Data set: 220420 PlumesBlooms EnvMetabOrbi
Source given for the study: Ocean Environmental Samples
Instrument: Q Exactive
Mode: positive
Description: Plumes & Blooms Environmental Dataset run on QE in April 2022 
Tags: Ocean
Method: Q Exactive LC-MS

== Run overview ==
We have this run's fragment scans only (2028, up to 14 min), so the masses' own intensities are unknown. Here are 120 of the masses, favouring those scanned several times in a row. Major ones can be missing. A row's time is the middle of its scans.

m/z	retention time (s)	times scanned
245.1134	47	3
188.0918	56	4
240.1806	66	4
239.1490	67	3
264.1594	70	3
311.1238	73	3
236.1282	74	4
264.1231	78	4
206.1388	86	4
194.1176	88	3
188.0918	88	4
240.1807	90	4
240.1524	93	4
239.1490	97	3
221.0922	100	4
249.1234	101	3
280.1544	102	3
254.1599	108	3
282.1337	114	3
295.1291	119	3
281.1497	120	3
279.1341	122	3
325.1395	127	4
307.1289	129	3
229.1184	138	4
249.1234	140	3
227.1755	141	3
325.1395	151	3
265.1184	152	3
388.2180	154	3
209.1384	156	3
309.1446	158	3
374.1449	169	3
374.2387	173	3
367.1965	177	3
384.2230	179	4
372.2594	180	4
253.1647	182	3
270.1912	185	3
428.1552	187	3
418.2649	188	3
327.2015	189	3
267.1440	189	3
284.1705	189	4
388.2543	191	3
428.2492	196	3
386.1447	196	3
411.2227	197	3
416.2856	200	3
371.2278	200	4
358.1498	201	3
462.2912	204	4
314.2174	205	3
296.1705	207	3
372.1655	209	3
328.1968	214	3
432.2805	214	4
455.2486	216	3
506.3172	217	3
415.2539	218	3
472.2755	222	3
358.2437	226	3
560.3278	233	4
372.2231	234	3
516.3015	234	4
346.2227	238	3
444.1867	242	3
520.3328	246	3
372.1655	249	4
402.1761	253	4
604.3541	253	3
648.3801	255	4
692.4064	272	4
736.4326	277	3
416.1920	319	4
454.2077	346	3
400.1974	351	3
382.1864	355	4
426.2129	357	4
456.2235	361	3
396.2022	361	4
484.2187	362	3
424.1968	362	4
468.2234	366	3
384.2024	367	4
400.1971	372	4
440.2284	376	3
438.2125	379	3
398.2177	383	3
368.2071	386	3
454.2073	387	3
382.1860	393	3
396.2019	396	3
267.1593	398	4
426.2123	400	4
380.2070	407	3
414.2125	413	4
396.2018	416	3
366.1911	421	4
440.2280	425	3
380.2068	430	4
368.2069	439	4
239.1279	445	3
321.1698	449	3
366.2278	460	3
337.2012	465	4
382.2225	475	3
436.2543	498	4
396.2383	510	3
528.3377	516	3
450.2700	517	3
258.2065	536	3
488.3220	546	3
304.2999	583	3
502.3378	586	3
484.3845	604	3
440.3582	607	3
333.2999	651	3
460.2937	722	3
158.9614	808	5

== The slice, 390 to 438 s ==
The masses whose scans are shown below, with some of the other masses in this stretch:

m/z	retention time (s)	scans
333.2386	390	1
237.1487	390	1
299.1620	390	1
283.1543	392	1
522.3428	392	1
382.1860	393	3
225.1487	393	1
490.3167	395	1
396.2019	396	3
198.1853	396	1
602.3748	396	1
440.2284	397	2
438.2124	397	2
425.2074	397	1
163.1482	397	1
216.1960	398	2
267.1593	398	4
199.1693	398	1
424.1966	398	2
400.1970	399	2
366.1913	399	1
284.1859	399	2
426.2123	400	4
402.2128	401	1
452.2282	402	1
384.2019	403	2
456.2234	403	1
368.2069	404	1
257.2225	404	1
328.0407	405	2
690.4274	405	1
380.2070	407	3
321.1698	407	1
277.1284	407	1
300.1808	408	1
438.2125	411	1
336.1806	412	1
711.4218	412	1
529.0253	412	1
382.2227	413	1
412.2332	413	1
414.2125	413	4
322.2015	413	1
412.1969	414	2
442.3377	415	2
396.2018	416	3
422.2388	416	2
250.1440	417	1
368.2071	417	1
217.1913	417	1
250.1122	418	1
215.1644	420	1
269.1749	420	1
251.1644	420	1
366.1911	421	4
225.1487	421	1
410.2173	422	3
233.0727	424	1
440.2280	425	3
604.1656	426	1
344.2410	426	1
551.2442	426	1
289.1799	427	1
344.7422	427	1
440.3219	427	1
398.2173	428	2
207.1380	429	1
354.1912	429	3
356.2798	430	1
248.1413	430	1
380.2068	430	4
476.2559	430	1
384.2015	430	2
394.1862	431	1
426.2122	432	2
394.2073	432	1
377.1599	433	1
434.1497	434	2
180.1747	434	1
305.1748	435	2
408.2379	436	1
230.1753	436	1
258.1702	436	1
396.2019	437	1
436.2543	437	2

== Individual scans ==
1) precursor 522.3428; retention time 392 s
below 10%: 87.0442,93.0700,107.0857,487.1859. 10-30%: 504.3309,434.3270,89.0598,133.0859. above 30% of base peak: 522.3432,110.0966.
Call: Ion formula probably C29H48NO7+.
Peak assignments: 87.0442 C4H7O2+ | 93.0700 C7H9+ | 107.0857 C8H11+ | 110.0966 C7H12N+ | 434.3270 C26H44NO4+ loss of C3H4O3 | 522.3432 C29H48NO7+ precursor

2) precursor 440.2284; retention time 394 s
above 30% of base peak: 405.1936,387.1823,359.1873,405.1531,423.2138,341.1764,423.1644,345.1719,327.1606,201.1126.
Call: C22H34NO8+; most likely C22H30O8 as [M+NH4]+. No structure assigned.

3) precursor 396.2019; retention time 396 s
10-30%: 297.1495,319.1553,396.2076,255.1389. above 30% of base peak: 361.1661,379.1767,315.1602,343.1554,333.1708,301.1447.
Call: C20H30NO7+; most likely C20H26O7 as [M+NH4]+. No structure assigned.
Peak assignments: 255.1389 C17H19O2+ | 297.1495 C19H21O3+ | 301.1447 C18H21O4+ | 315.1602 C19H23O4+ | 319.1553 C18H23O5+ loss of C2H7NO2 | 333.1708 C19H25O5+ loss of CH5NO2 | 343.1554 C20H23O5+ loss of 2 H2O + NH3

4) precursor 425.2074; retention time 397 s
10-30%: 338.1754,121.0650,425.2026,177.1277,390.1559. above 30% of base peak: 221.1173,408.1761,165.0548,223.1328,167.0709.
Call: C24H29N2O5+; most likely C24H28N2O5 as [M+H]+. No structure assigned.
Peak assignments: 121.0650 C8H9O+ | 165.0548 C9H9O3+ | 167.0709 C9H11O3+ | 177.1277 C12H17O+ | 221.1173 C13H17O3+ | 223.1328 C13H19O3+ | 338.1754 C21H24NO3+ loss of C3H5NO2 | 425.2026 C24H29N2O5+ precursor

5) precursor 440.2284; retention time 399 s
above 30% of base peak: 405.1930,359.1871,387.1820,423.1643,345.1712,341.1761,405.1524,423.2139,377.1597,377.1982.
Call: C22H34NO8+; most likely C22H30O8 as [M+NH4]+. No structure assigned.

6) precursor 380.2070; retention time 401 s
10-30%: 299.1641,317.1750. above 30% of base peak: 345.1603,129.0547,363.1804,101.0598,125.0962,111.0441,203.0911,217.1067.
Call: C20H30NO6+; most likely C20H26O6 as [M+NH4]+. No structure assigned.
Peak assignments: 101.0598 C5H9O2+ | 111.0441 C6H7O2+ | 125.0962 C8H13O+ | 129.0547 C6H9O3+ | 203.0911 C9H15O5+ | 217.1067 C10H17O5+ | 299.1641 C19H23O3+ | 317.1750 C19H25O4+ loss of CH5NO2 | 363.1804 C20H27O6+ loss of NH3

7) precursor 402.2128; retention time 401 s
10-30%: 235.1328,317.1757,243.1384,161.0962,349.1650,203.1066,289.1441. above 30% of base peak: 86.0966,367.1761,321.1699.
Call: Ion formula probably C19H32NO8+.
Peak assignments: 161.0962 C11H13O+ | 203.1066 C13H15O2+ | 235.1328 C14H19O3+ | 243.1384 C16H19O2+ | 289.1441 C17H21O4+ | 321.1699 C18H25O5+ | 349.1650 C19H25O6+ loss of 2 H2O + NH3 | 367.1761 C19H27O7+ loss of H2O + NH3

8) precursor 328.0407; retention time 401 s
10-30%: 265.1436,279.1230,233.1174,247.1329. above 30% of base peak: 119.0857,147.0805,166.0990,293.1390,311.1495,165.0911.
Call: Low-mass fragments fit 119.0857 C9H11+. Candidate ion formulas, none certain: C14H15ClNO4S+ 0.18. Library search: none.

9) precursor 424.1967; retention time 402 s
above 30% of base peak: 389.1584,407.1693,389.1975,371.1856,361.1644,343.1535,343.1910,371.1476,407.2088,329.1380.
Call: C21H30NO8+; most likely C21H26O8 as [M+NH4]+. No structure assigned.
Peak assignments: 329.1380 C19H21O5+ | 343.1535 C20H23O5+ | 361.1644 C20H25O6+ loss of CH5NO2 | 407.1693 C21H27O8+ loss of NH3

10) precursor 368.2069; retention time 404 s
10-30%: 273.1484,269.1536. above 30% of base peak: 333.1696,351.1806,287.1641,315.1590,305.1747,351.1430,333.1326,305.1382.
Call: C19H30NO6+; most likely C19H26O6 as [M+NH4]+. No structure assigned.
Peak assignments: 269.1536 C18H21O2+ | 273.1484 C17H21O3+ | 287.1641 C18H23O3+ | 305.1382 C17H21O5+ | 305.1747 C18H25O4+ loss of CH5NO2 | 315.1590 C19H23O4+ loss of 2 H2O + NH3 | 333.1696 C19H25O5+ loss of H2O + NH3 | 351.1806 C19H27O6+ loss of NH3

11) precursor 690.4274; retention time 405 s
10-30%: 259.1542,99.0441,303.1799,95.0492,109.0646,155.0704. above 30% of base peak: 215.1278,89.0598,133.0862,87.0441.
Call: Candidate ion formulas, none certain: C31H64NO15+ 0.50. Under C31H64NO15+: peaks explained: 303.1799 C15H27O6+, 259.1542 C13H23O5+, 215.1278 C11H19O4+, 155.0704 C8H11O3+, 133.0862 C6H13O3+, 109.0646 C7H9O+, 99.0441 C5H7O2+, 95.0492 C6H7O+, 89.0598 C4H9O2+, 87.0441 C4H7O2+. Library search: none.

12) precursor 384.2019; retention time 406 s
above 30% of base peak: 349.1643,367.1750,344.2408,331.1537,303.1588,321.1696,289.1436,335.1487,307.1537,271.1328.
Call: C19H30NO7+; most likely C19H26O7 as [M+NH4]+. No structure assigned.
Peak assignments: 271.1328 C17H19O3+ | 289.1436 C17H21O4+ | 303.1588 C18H23O4+ | 307.1537 C17H23O5+ loss of C2H7NO2 | 321.1696 C18H25O5+ loss of CH5NO2 | 331.1537 C19H23O5+ loss of 2 H2O + NH3 | 335.1487 C18H23O6+ | 349.1643 C19H25O6+ loss of H2O + NH3 | 367.1750 C19H27O7+ loss of NH3

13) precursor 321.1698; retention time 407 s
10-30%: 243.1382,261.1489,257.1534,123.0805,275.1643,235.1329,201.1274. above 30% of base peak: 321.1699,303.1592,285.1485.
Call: The ion is C18H25O5+.
Peak assignments: 123.0805 C8H11O+ | 201.1274 C14H17O+ | 235.1329 C14H19O3+ loss of C4H6O2 | 243.1382 C16H19O2+ loss of C2H6O3 | 257.1534 C17H21O2+ loss of CH2O2 + H2O | 261.1489 C16H21O3+ loss of C2H4O2 | 275.1643 C17H23O3+ loss of CH2O2 | 285.1485 C18H21O3+ loss of 2 H2O | 303.1592 C18H23O4+ loss of H2O | 321.1699 C18H25O5+ precursor

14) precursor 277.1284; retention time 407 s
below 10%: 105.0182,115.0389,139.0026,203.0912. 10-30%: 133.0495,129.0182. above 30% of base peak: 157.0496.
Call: Putatively Triethyl citrate (C12H20O7, [M+H]+): C(=O)(CC(O)(CC(=O)OCC)C(=O)OCC)OCC No standard was run, so an isomer is possible. Compound class: Organic acids and derivatives > Carboxylic acids and derivatives.
Peak assignments: 105.0182 C3H5O4+ | 115.0389 C5H7O3+ | 129.0182 C5H5O4+ | 133.0495 C5H9O4+ | 157.0496 C7H9O4+ | 203.0912 C9H15O5+ loss of C3H6O2

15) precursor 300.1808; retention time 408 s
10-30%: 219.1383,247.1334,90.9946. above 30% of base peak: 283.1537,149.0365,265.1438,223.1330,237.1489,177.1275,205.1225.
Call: C15H26NO5+; most likely C15H22O5 as [M+NH4]+. No structure assigned.
Peak assignments: 177.1275 C12H17O+ | 205.1225 C13H17O2+ | 219.1383 C14H19O2+ | 223.1330 C13H19O3+ loss of C2H7NO2 | 237.1489 C14H21O3+ loss of CH5NO2 | 247.1334 C15H19O3+ loss of 2 H2O + NH3 | 265.1438 C15H21O4+ loss of H2O + NH3 | 283.1537 C15H23O5+ loss of NH3

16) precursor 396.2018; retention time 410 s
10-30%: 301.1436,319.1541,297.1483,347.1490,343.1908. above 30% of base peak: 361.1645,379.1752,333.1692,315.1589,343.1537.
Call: C20H30NO7+; most likely C20H26O7 as [M+NH4]+. No structure assigned.
Peak assignments: 297.1483 C19H21O3+ | 301.1436 C18H21O4+ | 315.1589 C19H23O4+ | 319.1541 C18H23O5+ loss of C2H7NO2 | 333.1692 C19H25O5+ loss of CH5NO2 | 343.1537 C20H23O5+ loss of 2 H2O + NH3 | 347.1490 C19H23O6+ | 361.1645 C20H25O6+ loss of H2O + NH3 | 379.1752 C20H27O7+ loss of NH3

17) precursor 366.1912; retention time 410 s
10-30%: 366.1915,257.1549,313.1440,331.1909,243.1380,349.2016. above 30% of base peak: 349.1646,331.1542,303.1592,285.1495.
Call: C19H28NO6+; most likely C19H24O6 as [M+NH4]+. No structure assigned.
Peak assignments: 243.1380 C16H19O2+ | 285.1495 C18H21O3+ | 303.1592 C18H23O4+ loss of CH5NO2 | 313.1440 C19H21O4+ loss of 2 H2O + NH3 | 331.1542 C19H23O5+ loss of H2O + NH3 | 349.1646 C19H25O6+ loss of NH3 | 366.1915 C19H28NO6+ precursor

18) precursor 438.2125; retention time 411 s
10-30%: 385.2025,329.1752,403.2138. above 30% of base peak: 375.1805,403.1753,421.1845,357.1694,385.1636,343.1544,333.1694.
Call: C22H32NO8+; most likely C22H28O8 as [M+NH4]+. No structure assigned.
Peak assignments: 329.1752 C20H25O4+ | 333.1694 C19H25O5+ | 343.1544 C20H23O5+ | 357.1694 C21H25O5+ | 375.1805 C21H27O6+ loss of CH5NO2 | 403.1753 C22H27O7+ loss of H2O + NH3

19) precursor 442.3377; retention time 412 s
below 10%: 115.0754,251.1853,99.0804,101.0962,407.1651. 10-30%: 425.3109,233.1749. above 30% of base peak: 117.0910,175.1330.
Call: [M+NH4]+ of C21H44O8, probably PPG (7), CC(O)COC(C)COC(C)COC(C)COC(C)COC(C)COC(C)CO. Likely class: Organooxygen compounds.
Ranked candidates for C21H44O8 [M+NH4]+: PPG (7), CC(O)COC(C)COC(C)COC(C)COC(C)COC(C)COC(C)CO 75% | CC(O)COCC(C)OCC(C)OCC(C)OCC(C)OCC(C)OCC(C)O 4% | not listed 21%
Peak assignments: 99.0804 C6H11O+ | 115.0754 C6H11O2+ | 117.0910 C6H13O2+ | 175.1330 C9H19O3+ | 233.1749 C12H25O4+ | 251.1853 C12H27O5+ | 425.3109 C21H45O8+ loss of NH3

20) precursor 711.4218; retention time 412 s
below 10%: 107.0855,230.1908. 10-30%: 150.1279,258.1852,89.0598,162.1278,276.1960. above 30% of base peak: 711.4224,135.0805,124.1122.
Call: Low-mass fragments fit 162.1278 C11H16N+, 150.1279 C10H16N+, 135.0805 C9H11O+, 124.1122 C8H14N+, 107.0855 C8H11+, 89.0598 C4H9O2+. Candidate ion formulas, none certain: C40H59N2O9+ 0.26. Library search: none.

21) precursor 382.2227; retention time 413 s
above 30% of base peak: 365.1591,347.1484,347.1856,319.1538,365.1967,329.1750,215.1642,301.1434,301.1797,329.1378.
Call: C20H32NO6+; most likely C20H28O6 as [M+NH4]+. No structure assigned.
Peak assignments: 215.1642 C12H23O3+ | 301.1434 C18H21O4+ | 301.1797 C19H25O3+ | 319.1538 C18H23O5+ | 329.1750 C20H25O4+ loss of 2 H2O + NH3 | 347.1856 C20H27O5+ loss of H2O + NH3 | 365.1967 C20H29O6+ loss of NH3

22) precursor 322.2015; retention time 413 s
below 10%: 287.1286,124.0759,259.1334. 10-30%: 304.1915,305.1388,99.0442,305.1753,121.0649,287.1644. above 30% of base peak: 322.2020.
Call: The ion is C18H28NO4+.
Peak assignments: 99.0442 C5H7O2+ | 121.0649 C8H9O+ | 124.0759 C7H10NO+ | 259.1334 C16H19O3+ | 287.1644 C18H23O3+ loss of H2O + NH3 | 304.1915 C18H26NO3+ loss of H2O | 305.1753 C18H25O4+ loss of NH3 | 322.2020 C18H28NO4+ precursor

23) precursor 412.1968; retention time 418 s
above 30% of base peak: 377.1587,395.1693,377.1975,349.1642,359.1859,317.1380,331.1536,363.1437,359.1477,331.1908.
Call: C20H30NO8+; most likely C20H26O8 as [M+NH4]+. No structure assigned.
Peak assignments: 317.1380 C18H21O5+ | 331.1536 C19H23O5+ | 349.1642 C19H25O6+ loss of CH5NO2 | 363.1437 C19H23O7+ | 395.1693 C20H27O8+ loss of NH3

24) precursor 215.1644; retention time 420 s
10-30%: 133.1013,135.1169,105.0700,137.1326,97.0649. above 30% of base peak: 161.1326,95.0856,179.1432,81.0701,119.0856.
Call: C12H23O3+; most likely C12H22O3 as [M+H]+. No structure assigned.
Peak assignments: 81.0701 C6H9+ | 95.0856 C7H11+ | 97.0649 C6H9O+ | 105.0700 C8H9+ | 119.0856 C9H11+ | 133.1013 C10H13+ | 135.1169 C10H15+ | 137.1326 C10H17+ loss of C2H6O3 | 161.1326 C12H17+ loss of 3 H2O | 179.1432 C12H19O+ loss of 2 H2O

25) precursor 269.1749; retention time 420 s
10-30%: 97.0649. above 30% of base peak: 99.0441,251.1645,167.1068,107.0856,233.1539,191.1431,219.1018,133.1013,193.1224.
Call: The ion is C15H25O4+.
Peak assignments: 97.0649 C6H9O+ | 99.0441 C5H7O2+ | 107.0856 C8H11+ | 133.1013 C10H13+ | 167.1068 C10H15O2+ | 191.1431 C13H19O+ loss of C2H6O3 | 193.1224 C12H17O2+ loss of C3H8O2 | 233.1539 C15H21O2+ loss of 2 H2O | 251.1645 C15H23O3+ loss of H2O

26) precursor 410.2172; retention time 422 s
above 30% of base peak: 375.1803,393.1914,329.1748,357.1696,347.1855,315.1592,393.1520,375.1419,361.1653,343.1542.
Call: C21H32NO7+; most likely C21H28O7 as [M+NH4]+. No structure assigned.
Peak assignments: 315.1592 C19H23O4+ | 329.1748 C20H25O4+ | 343.1542 C20H23O5+ | 347.1855 C20H27O5+ loss of CH5NO2 | 357.1696 C21H25O5+ loss of 2 H2O + NH3 | 361.1653 C20H25O6+ | 375.1803 C21H27O6+ loss of H2O + NH3 | 393.1914 C21H29O7+ loss of NH3

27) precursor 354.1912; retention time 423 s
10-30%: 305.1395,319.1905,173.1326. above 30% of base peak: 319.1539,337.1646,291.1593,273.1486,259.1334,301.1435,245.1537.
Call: C18H28NO6+; most likely C18H24O6 as [M+NH4]+. No structure assigned.
Peak assignments: 173.1326 C13H17+ | 245.1537 C16H21O2+ | 259.1334 C16H19O3+ | 273.1486 C17H21O3+ | 291.1593 C17H23O4+ loss of CH5NO2 | 301.1435 C18H21O4+ loss of 2 H2O + NH3 | 305.1395 C17H21O5+ | 319.1539 C18H23O5+ loss of H2O + NH3 | 337.1646 C18H25O6+ loss of NH3

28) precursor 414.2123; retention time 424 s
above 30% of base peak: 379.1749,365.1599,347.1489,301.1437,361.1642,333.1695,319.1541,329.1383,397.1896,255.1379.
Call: C20H32NO8+; most likely C20H28O8 as [M+NH4]+. No structure assigned.
Peak assignments: 255.1379 C17H19O2+ | 301.1437 C18H21O4+ | 319.1541 C18H23O5+ | 329.1383 C19H21O5+ | 333.1695 C19H25O5+ | 347.1489 C19H23O6+ | 361.1642 C20H25O6+ loss of 2 H2O + NH3 | 365.1599 C19H25O7+ | 379.1749 C20H27O7+ loss of H2O + NH3

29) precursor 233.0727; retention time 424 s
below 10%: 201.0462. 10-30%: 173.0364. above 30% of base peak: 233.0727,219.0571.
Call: Likely calcium adduct ion: CaC11H15NO2+.

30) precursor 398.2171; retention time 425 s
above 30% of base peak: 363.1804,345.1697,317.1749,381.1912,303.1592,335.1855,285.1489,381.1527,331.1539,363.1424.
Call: C20H32NO7+; most likely C20H28O7 as [M+NH4]+. No structure assigned.
Peak assignments: 285.1489 C18H21O3+ | 303.1592 C18H23O4+ | 317.1749 C19H25O4+ | 331.1539 C19H23O5+ | 335.1855 C19H27O5+ loss of CH5NO2 | 345.1697 C20H25O5+ loss of 2 H2O + NH3 | 363.1804 C20H27O6+ loss of H2O + NH3 | 381.1912 C20H29O7+ loss of NH3

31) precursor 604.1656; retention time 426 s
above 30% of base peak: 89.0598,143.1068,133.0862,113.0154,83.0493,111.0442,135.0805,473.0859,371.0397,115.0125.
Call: Low-mass fragments fit 143.1068 C8H15O2+, 135.0805 C9H11O+, 133.0862 C6H13O3+, 111.0442 C6H7O2+, 89.0598 C4H9O2+, 83.0493 C5H7O+. No confident formula. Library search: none.

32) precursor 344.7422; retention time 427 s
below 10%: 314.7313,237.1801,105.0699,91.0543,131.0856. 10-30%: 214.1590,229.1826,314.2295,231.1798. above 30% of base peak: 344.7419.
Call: Neutral losses: CH2O to 314.7313. Low-mass fragments fit 131.0856 C10H11+, 105.0699 C8H9+, 91.0543 C7H7+. No confident formula. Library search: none.

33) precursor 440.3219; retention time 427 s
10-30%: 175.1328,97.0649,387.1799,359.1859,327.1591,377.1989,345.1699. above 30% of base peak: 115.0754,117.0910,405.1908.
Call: C21H46NO8+; most likely C21H42O8 as [M+NH4]+. No structure assigned. Likely class: Organooxygen compounds. This scan alone may not settle the call.
Peak assignments: 97.0649 C6H9O+ | 115.0754 C6H11O2+ | 117.0910 C6H13O2+ | 175.1328 C9H19O3+

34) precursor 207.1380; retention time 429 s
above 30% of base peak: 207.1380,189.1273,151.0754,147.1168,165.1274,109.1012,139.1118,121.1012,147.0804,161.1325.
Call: The ion is C13H19O2+.
Peak assignments: 109.1012 C8H13+ loss of C5H6O2 | 121.1012 C9H13+ loss of C4H6O2 | 139.1118 C9H15O+ loss of C4H4O | 147.0804 C10H11O+ loss of C3H8O | 147.1168 C11H15+ loss of C2H4O2 | 151.0754 C9H11O2+ loss of C4H8 | 161.1325 C12H17+ loss of CH2O2 | 165.1274 C11H17O+ loss of C2H2O | 189.1273 C13H17O+ loss of H2O | 207.1380 C13H19O2+ precursor

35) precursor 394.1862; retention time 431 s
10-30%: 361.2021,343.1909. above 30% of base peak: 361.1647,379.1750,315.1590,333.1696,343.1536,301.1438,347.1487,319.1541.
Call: Ion formula probably C20H28NO7+.
Peak assignments: 301.1438 C18H21O4+ loss of C2H7NO3 | 315.1590 C19H23O4+ loss of CH5NO3 | 319.1541 C18H23O5+ loss of C2H5NO2 | 333.1696 C19H25O5+ loss of CH3NO2 | 347.1487 C19H23O6+ loss of CH5NO

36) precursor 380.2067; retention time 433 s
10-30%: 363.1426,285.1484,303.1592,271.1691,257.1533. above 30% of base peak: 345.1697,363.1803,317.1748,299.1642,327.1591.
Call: C20H30NO6+; most likely C20H26O6 as [M+NH4]+. No structure assigned.
Peak assignments: 257.1533 C17H21O2+ | 271.1691 C18H23O2+ | 285.1484 C18H21O3+ | 299.1642 C19H23O3+ | 303.1592 C18H23O4+ loss of C2H7NO2 | 317.1748 C19H25O4+ loss of CH5NO2 | 327.1591 C20H23O4+ loss of 2 H2O + NH3 | 345.1697 C20H25O5+ loss of H2O + NH3 | 363.1803 C20H27O6+ loss of NH3

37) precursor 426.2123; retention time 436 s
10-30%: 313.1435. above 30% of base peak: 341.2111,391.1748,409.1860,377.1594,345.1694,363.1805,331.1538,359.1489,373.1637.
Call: C21H32NO8+; most likely C21H28O8 as [M+NH4]+. No structure assigned.
Peak assignments: 313.1435 C19H21O4+ | 331.1538 C19H23O5+ | 345.1694 C20H25O5+ | 359.1489 C20H23O6+ | 363.1805 C20H27O6+ loss of CH5NO2 | 377.1594 C20H25O7+ | 391.1748 C21H27O7+ loss of H2O + NH3 | 409.1860 C21H29O8+ loss of NH3

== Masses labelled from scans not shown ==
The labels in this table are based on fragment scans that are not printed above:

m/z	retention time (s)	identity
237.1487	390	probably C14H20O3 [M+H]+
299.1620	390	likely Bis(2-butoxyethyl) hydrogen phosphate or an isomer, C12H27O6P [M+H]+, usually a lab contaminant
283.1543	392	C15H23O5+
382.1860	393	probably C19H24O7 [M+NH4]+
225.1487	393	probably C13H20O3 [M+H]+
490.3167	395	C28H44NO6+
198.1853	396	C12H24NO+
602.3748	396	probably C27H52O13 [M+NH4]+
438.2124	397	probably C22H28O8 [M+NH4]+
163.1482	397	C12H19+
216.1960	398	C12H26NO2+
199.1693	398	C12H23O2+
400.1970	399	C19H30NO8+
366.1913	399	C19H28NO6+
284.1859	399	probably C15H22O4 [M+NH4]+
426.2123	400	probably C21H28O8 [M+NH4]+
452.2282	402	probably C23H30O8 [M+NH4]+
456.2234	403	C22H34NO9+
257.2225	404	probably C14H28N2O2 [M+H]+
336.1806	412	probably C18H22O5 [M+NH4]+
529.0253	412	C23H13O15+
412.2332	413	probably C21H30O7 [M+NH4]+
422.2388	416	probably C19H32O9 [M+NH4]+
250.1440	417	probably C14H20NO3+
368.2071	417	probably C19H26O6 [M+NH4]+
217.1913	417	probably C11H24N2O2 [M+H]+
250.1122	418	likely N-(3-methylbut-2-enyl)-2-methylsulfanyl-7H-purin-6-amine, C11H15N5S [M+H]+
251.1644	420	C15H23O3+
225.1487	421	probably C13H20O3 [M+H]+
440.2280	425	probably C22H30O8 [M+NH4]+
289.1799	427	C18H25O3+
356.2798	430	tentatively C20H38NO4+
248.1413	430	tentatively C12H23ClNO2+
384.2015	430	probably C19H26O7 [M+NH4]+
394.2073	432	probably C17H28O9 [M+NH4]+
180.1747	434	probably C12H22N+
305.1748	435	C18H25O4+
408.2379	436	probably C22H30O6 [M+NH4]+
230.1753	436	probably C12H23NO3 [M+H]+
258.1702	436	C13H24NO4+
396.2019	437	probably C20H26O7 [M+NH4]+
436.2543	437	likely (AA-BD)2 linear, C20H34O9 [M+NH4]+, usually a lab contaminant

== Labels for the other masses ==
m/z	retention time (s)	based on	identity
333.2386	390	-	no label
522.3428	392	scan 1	tentatively C29H48NO7+
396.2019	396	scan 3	probably C20H26O7 [M+NH4]+
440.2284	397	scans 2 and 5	probably C22H30O8 [M+NH4]+
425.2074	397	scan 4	probably C24H28N2O5 [M+H]+
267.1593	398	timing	probably [M+H]+ of the molecule that gives 284.1859 (C15H22O4)
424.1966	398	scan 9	probably C21H26O8 [M+NH4]+
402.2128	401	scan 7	tentatively C19H32NO8+
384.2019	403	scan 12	probably C19H26O7 [M+NH4]+
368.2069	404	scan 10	probably C19H26O6 [M+NH4]+
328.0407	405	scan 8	no label
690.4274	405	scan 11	no label
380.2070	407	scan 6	probably C20H26O6 [M+NH4]+
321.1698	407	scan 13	C18H25O5+
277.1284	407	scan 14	putatively Triethyl citrate, C12H20O7 [M+H]+, usually a lab contaminant
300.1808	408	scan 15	probably C15H22O5 [M+NH4]+
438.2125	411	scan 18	probably C22H28O8 [M+NH4]+
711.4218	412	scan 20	no label
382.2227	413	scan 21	probably C20H28O6 [M+NH4]+
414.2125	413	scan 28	probably C20H28O8 [M+NH4]+
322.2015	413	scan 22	C18H28NO4+
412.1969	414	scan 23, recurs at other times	probably C20H26O8 [M+NH4]+ (perhaps background, or a peak's tail)
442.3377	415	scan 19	likely PPG (7), C21H44O8 [M+NH4]+, usually a lab contaminant
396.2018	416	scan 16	probably C20H26O7 [M+NH4]+
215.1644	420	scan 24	probably C12H22O3 [M+H]+
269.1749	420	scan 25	C15H25O4+
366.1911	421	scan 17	probably C19H24O6 [M+NH4]+
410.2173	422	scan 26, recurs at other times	probably C21H28O7 [M+NH4]+ (perhaps background, or a peak's tail)
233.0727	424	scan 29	probably a calcium adduct ion
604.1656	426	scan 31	no label
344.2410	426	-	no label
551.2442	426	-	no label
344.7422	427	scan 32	no label
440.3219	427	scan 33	probably C21H42O8 [M+NH4]+
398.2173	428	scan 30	probably C20H28O7 [M+NH4]+
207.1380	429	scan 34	C13H19O2+
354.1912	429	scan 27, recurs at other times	probably C18H24O6 [M+NH4]+ (perhaps background, or a peak's tail)
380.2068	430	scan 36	probably C20H26O6 [M+NH4]+
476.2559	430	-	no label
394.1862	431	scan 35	tentatively C20H28NO7+
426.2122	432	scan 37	probably C21H28O8 [M+NH4]+
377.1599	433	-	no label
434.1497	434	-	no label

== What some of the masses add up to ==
- At 399 s, 2 masses probably come from one molecule, C15H22O4: 284.1859 [M+NH4]+ and 267.1593 [M+H]+.